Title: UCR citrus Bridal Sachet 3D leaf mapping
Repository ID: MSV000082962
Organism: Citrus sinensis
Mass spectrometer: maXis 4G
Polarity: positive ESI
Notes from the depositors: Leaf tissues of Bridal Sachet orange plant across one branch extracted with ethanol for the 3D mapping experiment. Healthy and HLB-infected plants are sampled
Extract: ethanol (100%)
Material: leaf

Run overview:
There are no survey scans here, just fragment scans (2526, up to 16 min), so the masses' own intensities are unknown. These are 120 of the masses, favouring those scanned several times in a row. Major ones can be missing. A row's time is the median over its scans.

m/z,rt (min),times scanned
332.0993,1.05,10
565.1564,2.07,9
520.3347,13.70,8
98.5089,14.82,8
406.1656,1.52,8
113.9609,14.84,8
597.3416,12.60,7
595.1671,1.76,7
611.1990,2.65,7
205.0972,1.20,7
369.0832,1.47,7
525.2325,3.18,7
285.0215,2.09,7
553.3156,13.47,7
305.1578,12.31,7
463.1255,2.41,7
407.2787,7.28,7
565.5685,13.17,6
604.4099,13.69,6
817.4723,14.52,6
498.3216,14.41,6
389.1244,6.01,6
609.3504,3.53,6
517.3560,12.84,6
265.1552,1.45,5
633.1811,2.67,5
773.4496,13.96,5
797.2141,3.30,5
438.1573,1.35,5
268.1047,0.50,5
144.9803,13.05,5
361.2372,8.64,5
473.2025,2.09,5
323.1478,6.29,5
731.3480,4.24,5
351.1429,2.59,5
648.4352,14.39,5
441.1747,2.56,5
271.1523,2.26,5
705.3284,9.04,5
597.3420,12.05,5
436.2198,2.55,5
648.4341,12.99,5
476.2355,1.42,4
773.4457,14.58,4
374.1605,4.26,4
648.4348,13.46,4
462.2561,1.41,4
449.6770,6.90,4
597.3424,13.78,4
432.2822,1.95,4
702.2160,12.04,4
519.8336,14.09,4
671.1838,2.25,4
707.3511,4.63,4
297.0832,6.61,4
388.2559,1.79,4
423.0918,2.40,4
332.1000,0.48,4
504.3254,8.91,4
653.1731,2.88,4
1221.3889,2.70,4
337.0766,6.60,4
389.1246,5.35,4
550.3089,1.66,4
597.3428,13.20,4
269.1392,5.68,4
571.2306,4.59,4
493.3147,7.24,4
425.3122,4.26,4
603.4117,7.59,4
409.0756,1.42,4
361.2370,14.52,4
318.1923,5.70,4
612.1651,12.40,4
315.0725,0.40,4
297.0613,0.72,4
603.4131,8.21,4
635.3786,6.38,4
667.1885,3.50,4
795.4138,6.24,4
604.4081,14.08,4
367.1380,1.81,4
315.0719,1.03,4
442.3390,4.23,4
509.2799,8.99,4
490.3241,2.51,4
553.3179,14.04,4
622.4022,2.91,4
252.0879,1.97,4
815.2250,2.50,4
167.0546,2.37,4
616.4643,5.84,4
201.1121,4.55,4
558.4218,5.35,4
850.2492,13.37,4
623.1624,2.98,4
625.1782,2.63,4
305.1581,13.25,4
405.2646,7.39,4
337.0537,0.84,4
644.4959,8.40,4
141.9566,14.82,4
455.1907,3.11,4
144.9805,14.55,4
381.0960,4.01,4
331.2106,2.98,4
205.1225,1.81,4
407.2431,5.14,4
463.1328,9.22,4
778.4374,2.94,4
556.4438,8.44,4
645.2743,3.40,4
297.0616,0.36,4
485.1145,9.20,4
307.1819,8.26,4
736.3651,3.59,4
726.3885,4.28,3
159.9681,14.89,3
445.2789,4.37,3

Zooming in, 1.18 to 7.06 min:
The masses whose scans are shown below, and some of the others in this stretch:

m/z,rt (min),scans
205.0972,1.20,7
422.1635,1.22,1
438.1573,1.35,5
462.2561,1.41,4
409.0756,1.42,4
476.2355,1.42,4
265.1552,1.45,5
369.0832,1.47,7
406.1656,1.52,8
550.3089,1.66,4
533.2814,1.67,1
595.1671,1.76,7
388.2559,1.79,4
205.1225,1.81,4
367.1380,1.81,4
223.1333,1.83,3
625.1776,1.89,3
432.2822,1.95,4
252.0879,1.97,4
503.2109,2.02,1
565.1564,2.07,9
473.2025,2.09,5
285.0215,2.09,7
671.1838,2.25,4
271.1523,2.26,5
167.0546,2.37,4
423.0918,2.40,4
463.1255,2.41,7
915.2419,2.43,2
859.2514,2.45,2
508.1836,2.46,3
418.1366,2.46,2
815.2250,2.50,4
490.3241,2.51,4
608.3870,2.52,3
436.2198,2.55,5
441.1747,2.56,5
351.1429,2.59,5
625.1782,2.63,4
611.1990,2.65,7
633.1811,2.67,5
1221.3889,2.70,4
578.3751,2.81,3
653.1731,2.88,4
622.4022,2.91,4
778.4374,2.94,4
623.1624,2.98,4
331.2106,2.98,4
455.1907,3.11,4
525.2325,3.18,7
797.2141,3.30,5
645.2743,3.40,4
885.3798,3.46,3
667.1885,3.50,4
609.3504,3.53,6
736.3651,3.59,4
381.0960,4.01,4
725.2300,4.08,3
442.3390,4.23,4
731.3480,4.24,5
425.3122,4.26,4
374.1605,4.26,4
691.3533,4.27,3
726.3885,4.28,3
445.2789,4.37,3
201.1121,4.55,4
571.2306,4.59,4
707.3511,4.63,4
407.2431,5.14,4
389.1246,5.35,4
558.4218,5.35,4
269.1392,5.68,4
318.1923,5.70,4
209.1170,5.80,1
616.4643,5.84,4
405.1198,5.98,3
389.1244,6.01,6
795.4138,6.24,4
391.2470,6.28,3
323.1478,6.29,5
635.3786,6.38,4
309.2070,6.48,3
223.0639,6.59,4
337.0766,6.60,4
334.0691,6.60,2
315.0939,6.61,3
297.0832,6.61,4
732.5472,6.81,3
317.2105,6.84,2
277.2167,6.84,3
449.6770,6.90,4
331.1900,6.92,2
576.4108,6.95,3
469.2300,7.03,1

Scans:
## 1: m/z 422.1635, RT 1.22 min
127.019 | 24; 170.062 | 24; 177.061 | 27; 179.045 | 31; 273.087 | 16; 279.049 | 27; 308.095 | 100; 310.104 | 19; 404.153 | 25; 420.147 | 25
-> Mass differences fit H2O to 404.153. No formula scored well. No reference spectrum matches.

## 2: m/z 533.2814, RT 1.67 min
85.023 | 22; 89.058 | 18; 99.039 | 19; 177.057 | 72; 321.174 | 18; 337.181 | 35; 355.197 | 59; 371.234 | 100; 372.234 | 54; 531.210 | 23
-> Composition C22H45O14+; not identified further. Another ion of the same compound would help confirm this.

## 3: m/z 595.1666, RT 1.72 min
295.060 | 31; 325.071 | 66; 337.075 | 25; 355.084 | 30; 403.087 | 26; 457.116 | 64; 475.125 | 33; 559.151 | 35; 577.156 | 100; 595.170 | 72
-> Tentative: Vicenin 2 (C27H30O15, [M+H]+), O=c1cc(-c2ccc(O)cc2)oc2c(C3OC(CO)C(O)C(O)C3O)c(O)c(C3OC(CO)C(O)C(O)C3O)c(O)c12, or a close isomer. Belongs to Phenylpropanoids and polyketides / Flavonoids.
Peak assignments: 595.170 C27H31O15+ (precursor); 577.156 C27H29O14+ loss of H2O; 475.125 C23H23O11+ loss of C4H8O4; 403.087 C16H19O12+ loss of C11H12O3; 355.084 C12H19O12+; 337.075 C12H17O11+; 325.071 C18H13O6+; 295.060 C17H11O5+

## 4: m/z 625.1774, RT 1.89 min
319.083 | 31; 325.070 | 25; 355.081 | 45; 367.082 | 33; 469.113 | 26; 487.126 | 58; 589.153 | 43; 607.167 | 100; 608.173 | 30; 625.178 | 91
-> Composition C28H33O16+; not identified further. Confidence 1.00.
Peak assignments: 625.178 C28H33O16+ (precursor); 607.167 C28H31O15+ loss of H2O; 589.153 C28H29O14+ loss of 2 H2O; 469.113 C17H25O15+ loss of C11H8O; 367.082 C20H15O7+; 355.081 C19H15O7+; 325.070 C18H13O6+

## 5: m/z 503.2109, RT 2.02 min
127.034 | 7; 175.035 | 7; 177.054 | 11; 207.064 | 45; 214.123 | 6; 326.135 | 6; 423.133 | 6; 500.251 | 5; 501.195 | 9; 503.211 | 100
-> Composition C21H36NaO12+; not identified further. Another ion of the same compound would help confirm this. Confidence 0.92.
Peak assignments: 503.211 C21H36NaO12+ (precursor); 177.054 C10H9O3+; 175.035 C8H8NaO3+

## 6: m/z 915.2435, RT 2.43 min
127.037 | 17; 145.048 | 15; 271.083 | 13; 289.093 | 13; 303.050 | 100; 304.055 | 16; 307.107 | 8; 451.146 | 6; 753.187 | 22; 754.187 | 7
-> Likely formula C39H46O25 ([M+H]+, ion C39H47O25+). Confidence 0.89.
Peak assignments: 753.187 C33H37O20+ loss of C6H10O5; 303.050 C15H11O7+; 289.093 C12H17O8+; 145.048 C6H9O4+; 127.037 C6H7O3+

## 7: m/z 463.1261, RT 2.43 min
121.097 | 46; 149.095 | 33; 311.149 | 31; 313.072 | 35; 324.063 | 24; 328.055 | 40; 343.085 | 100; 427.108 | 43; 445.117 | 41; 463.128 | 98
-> Mass differences fit H2O to 445.117. Tentative formulas, best first: C21H24N2O8P+, score 0.38. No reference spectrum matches.

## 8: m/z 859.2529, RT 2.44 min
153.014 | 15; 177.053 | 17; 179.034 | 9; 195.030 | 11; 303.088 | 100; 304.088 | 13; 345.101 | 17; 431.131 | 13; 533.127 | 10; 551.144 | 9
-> Ion formula probably C37H47O23+. This scan alone may not settle the call. Confidence 0.81.
Peak assignments: 551.144 C18H31O19+; 533.127 C25H25O13+; 431.131 C22H23O9+; 345.101 C11H21O12+; 303.088 C16H15O6+; 179.034 C9H7O4+; 177.053 C10H9O3+

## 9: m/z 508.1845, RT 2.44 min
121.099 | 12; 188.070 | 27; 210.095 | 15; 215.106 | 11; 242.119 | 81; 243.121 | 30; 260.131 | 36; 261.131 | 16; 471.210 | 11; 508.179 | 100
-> Likely formula C24H29NO11 ([M+H]+, ion C24H30NO11+). This scan alone may not settle the call. Confidence 0.82.
Peak assignments: 508.179 C24H30NO11+ (precursor); 261.131 C12H21O6+; 242.119 C15H16NO2+; 215.106 C14H15O2+; 210.095 C7H16NO6+; 188.070 C11H10NO2+

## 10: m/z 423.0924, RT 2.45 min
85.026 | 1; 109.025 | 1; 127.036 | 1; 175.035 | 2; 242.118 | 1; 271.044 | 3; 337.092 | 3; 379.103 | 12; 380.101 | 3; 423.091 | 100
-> Ion formula probably C17H20NaO11+. This scan alone may not settle the call.

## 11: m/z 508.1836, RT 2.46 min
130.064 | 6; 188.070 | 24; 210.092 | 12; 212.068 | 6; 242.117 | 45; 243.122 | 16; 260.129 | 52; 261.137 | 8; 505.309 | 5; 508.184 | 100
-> Likely formula C24H29NO11 ([M+H]+, ion C24H30NO11+). This scan alone may not settle the call. Confidence 0.85.
Peak assignments: 260.129 C15H18NO3+; 242.117 C15H16NO2+; 212.068 C13H10NO2+; 210.092 C14H12NO+; 188.070 C11H10NO2+; 130.064 C9H8N+

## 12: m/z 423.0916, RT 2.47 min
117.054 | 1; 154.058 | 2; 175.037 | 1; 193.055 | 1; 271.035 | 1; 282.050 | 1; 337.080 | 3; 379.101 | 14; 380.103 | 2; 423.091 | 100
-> Likely formula C17H20O11 ([M+Na]+, ion C17H20NaO11+). This scan alone may not settle the call. Confidence 0.74.
Peak assignments: 423.091 C17H20NaO11+ (precursor); 379.101 C16H20NaO9+ loss of CO2; 117.054 C5H9O3+

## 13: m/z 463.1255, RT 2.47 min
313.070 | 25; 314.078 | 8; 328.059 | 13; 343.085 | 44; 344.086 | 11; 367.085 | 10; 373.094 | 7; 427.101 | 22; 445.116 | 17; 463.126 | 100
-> Composition C22H23O11+; not identified further. Confidence 1.00. Likely class: Flavonoids.
Peak assignments: 463.126 C22H23O11+ (precursor); 427.101 C22H19O9+ loss of 2 H2O; 313.070 C17H13O6+ loss of C5H10O5

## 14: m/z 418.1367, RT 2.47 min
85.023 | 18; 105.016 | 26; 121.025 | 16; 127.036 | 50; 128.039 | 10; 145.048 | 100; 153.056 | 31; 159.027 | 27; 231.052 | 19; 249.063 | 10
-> Appears at about the same time as scan 12, and the two masses fit one molecule, C17H20O11, as [M+Na]+ there and [M+NH4]+ here. So this ion is probably C17H24NO11+.
Peak assignments: 159.027 C6H7O5+; 145.048 C6H9O4+

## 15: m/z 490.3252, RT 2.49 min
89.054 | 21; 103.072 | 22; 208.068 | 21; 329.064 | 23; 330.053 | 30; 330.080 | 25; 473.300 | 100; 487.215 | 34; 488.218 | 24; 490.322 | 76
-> Composition C21H48NO11+; not identified further. This scan alone may not settle the call. Much of the strong signal is not assigned to this ion.

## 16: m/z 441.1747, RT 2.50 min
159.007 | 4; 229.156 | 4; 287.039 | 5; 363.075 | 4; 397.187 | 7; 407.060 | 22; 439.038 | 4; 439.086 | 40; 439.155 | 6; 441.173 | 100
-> Ion formula probably C19H30NaO10+. This scan alone may not settle the call.

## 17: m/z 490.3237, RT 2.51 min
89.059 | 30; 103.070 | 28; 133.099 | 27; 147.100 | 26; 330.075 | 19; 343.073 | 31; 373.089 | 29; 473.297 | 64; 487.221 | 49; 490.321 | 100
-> Composition C21H48NO11+; not identified further. This scan alone may not settle the call. Much of the strong signal is not assigned to this ion.

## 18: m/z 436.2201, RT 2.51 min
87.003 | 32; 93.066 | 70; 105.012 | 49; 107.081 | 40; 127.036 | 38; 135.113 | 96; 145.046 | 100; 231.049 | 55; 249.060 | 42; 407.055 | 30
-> Composition C19H34NO10+; not identified further. This scan alone may not settle the call. Much of the strong signal is not assigned to this ion.

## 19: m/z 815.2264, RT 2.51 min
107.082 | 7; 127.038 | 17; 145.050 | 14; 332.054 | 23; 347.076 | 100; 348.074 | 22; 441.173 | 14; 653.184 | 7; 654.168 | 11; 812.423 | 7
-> Ion formula probably C35H43O22+. Confidence 0.86. Likely class: Flavonoids.
Peak assignments: 441.173 C21H29O10+; 347.076 C17H15O8+; 145.050 C6H9O4+; 127.038 C6H7O3+

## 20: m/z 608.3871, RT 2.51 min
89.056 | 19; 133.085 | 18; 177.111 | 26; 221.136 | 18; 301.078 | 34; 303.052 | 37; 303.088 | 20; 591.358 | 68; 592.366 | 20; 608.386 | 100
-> Likely HO-PEG13-OH, OCCOCCOCCOCCOCCOCCOCCOCCOCCOCCOCCOCCOCCO (C26H54O14, [M+NH4]+).

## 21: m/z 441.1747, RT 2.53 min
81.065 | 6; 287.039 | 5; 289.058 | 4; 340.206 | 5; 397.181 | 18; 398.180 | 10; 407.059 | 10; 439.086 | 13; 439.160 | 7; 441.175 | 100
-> Ion formula probably C19H30NaO10+. This scan alone may not settle the call.

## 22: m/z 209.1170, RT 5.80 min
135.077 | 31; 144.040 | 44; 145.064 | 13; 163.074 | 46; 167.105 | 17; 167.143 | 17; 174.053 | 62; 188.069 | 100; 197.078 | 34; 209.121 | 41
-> Mass differences fit C2H2O to 167.105, C2H6O to 163.074. No formula scored well. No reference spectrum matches.

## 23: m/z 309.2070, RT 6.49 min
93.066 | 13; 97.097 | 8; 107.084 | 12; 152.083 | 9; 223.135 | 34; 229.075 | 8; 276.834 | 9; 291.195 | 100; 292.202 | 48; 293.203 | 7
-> Ion formula probably C18H29O4+. Confidence 0.57.
Peak assignments: 291.195 C18H27O3+ loss of H2O; 107.084 C8H11+

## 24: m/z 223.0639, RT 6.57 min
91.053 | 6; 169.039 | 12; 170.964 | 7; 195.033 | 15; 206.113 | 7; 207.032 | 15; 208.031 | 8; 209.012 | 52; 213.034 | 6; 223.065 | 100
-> Ion formula probably C9H19S3+.

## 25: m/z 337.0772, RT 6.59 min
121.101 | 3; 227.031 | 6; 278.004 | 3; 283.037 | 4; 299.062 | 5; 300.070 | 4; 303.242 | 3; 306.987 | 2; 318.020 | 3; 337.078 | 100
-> Mass differences fit C3H9N to 278.004. Fragments with one fitting formula: 121.101 C9H13+. No formula scored well. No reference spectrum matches.

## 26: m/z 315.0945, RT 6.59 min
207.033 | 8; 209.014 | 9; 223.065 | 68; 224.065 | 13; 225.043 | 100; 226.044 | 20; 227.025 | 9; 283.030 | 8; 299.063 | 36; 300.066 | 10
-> Likely siloxane background ion. Confidence 0.95.

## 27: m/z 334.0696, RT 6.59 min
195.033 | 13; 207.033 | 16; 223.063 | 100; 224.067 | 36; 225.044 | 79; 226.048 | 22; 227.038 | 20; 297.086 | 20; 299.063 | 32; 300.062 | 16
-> Likely siloxane background ion. Confidence 0.95.

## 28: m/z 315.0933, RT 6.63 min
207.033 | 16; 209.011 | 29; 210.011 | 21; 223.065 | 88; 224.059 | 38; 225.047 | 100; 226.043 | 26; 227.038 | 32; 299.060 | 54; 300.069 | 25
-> Likely siloxane background ion. This scan alone may not settle the call. Confidence 0.93.

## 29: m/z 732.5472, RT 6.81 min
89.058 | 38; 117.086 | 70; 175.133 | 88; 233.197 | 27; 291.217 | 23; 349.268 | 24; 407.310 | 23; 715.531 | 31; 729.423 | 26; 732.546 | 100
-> Ion formula probably C36H78NO13+. Another ion of the same compound would help confirm this.

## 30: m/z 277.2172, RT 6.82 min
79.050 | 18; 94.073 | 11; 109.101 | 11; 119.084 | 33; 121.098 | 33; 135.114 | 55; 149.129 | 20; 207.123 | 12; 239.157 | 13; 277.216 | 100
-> Composition C18H29O2+; not identified further. This scan alone may not settle the call. Much of the strong signal is not assigned to this ion.

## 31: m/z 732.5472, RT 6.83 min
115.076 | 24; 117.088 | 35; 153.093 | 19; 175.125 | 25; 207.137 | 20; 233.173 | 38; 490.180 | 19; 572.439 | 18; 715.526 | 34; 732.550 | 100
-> Ion formula probably C36H78NO13+. Another ion of the same compound would help confirm this. Much of the strong signal is not assigned to this ion.

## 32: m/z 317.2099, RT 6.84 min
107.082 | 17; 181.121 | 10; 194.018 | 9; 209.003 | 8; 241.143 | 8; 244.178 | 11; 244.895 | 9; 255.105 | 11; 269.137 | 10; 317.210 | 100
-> Ion formula probably C20H29O3+. This scan alone may not settle the call.

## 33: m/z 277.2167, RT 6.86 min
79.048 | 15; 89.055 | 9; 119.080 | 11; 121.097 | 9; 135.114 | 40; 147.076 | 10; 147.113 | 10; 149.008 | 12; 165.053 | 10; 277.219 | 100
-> No formula scored well. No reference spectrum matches.

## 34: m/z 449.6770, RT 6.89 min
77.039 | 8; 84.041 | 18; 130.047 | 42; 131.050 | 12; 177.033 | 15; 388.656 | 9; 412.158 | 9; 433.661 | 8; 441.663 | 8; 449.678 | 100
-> Fragments with one fitting formula: 77.039 C6H5+. No formula scored well. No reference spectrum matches.

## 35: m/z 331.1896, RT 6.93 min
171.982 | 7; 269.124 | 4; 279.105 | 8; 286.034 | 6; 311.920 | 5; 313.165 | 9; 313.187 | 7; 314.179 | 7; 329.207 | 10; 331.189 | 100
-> Ion formula probably C20H27O4+. This scan alone may not settle the call.

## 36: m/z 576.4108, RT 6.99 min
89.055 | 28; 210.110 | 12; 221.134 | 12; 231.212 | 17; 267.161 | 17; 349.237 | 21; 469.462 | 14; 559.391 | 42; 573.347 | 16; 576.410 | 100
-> Ion formula probably C30H58NO9+. This scan alone may not settle the call.

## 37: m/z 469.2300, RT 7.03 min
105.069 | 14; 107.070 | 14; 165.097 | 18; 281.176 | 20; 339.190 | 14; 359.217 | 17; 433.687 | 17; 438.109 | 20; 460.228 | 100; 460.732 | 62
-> Fragments with one fitting formula: 107.070 C4H11O3+. No formula scored well. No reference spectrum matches.

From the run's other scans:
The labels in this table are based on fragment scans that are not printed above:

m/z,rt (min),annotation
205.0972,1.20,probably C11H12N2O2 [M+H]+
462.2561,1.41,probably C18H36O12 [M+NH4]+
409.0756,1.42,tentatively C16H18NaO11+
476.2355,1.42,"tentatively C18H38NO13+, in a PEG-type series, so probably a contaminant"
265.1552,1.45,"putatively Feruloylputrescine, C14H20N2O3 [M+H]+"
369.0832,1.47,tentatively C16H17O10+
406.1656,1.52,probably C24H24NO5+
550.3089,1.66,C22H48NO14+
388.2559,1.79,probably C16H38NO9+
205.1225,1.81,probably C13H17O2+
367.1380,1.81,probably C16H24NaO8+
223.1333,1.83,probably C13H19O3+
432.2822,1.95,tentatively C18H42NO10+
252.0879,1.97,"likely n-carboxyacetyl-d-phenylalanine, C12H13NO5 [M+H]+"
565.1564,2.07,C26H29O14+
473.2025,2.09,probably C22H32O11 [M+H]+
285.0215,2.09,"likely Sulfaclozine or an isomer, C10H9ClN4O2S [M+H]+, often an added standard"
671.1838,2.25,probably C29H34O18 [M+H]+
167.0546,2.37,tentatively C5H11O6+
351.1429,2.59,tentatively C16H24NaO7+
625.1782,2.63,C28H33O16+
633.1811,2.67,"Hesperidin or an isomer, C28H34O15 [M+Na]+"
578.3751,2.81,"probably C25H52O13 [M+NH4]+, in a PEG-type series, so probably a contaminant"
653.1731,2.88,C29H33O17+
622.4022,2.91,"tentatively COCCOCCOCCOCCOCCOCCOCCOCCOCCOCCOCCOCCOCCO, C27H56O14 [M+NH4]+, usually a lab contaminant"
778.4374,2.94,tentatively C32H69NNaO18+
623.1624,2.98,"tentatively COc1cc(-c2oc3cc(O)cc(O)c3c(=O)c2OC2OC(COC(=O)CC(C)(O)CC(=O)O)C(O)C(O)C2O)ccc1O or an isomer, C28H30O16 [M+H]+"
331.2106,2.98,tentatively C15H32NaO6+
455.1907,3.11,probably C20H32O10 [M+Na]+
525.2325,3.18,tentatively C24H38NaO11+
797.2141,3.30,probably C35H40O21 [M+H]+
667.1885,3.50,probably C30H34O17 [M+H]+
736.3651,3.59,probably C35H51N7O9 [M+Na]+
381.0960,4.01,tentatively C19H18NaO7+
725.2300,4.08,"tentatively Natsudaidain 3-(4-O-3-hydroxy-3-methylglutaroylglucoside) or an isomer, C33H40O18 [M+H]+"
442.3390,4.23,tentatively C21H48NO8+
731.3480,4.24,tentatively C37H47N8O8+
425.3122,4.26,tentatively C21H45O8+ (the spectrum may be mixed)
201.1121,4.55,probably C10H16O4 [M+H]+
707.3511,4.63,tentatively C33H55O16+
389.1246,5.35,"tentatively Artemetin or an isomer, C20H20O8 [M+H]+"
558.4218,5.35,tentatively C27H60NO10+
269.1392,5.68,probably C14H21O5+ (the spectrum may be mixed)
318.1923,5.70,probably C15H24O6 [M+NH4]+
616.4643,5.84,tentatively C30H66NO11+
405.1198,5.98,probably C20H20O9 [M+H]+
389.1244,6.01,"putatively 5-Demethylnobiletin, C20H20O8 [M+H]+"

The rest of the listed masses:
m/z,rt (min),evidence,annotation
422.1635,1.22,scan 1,not assigned
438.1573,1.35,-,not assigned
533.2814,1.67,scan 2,probably C22H45O14+
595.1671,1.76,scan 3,"tentatively Vicenin 2 or an isomer, C27H30O15 [M+H]+"
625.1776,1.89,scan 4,C28H33O16+
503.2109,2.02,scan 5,probably C21H36NaO12+
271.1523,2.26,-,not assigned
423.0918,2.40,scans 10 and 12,probably C17H20O11 [M+Na]+
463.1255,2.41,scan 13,C22H23O11+
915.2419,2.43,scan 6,probably C39H46O25 [M+H]+
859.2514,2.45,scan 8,tentatively C37H47O23+
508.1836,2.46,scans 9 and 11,probably C24H29NO11 [M+H]+
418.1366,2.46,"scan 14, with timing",probably [M+NH4]+ of the molecule that gives 423.0918 (C17H20O11)
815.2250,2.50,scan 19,tentatively C35H43O22+
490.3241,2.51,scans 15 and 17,"probably C21H48NO11+ (the spectrum may be mixed), in a PEG-type series, so probably a contaminant"
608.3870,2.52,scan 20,"likely HO-PEG13-OH, C26H54O14 [M+NH4]+, usually a lab contaminant"
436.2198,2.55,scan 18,probably C19H34NO10+ (the spectrum may be mixed)
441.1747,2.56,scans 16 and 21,tentatively C19H30NaO10+
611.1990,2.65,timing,probably [M+H]+ of the molecule that gives 633.1811 (Hesperidin or an isomer)
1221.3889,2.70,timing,probably [2M+H]+ of the molecule that gives 633.1811 (Hesperidin or an isomer)
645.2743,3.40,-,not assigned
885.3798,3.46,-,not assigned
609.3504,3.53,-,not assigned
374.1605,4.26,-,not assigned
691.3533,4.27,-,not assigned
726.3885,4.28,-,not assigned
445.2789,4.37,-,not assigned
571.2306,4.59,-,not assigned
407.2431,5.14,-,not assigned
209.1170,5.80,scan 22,not assigned
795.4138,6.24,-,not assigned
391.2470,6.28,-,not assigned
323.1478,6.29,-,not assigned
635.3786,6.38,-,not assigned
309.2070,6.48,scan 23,tentatively C18H29O4+
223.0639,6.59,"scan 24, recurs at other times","tentatively C9H19S3+ (perhaps background, or a peak's tail)"
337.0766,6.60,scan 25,not assigned
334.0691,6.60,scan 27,probably a siloxane background ion
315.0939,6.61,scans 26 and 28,probably a siloxane background ion
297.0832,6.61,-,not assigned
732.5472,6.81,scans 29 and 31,tentatively C36H78NO13+
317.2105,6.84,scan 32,"tentatively C20H29O3+, in a PEG-type series, so probably a contaminant"
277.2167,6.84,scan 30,probably C18H29O2+ (the spectrum may be mixed)
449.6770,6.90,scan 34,not assigned
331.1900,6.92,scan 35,tentatively C20H27O4+
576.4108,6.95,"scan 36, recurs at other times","tentatively C30H58NO9+ (perhaps background, or a peak's tail)"
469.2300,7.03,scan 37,not assigned

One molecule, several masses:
- At 2.40 min, 2 masses probably come from one molecule, C17H20O11: 423.0918 [M+Na]+ and 418.1366 [M+NH4]+.
- At 2.67 min, 3 masses probably come from one molecule, Hesperidin or an isomer (C28H34O15): 633.1811 [M+Na]+, 611.1990 [M+H]+ and 1221.3889 [2M+H]+.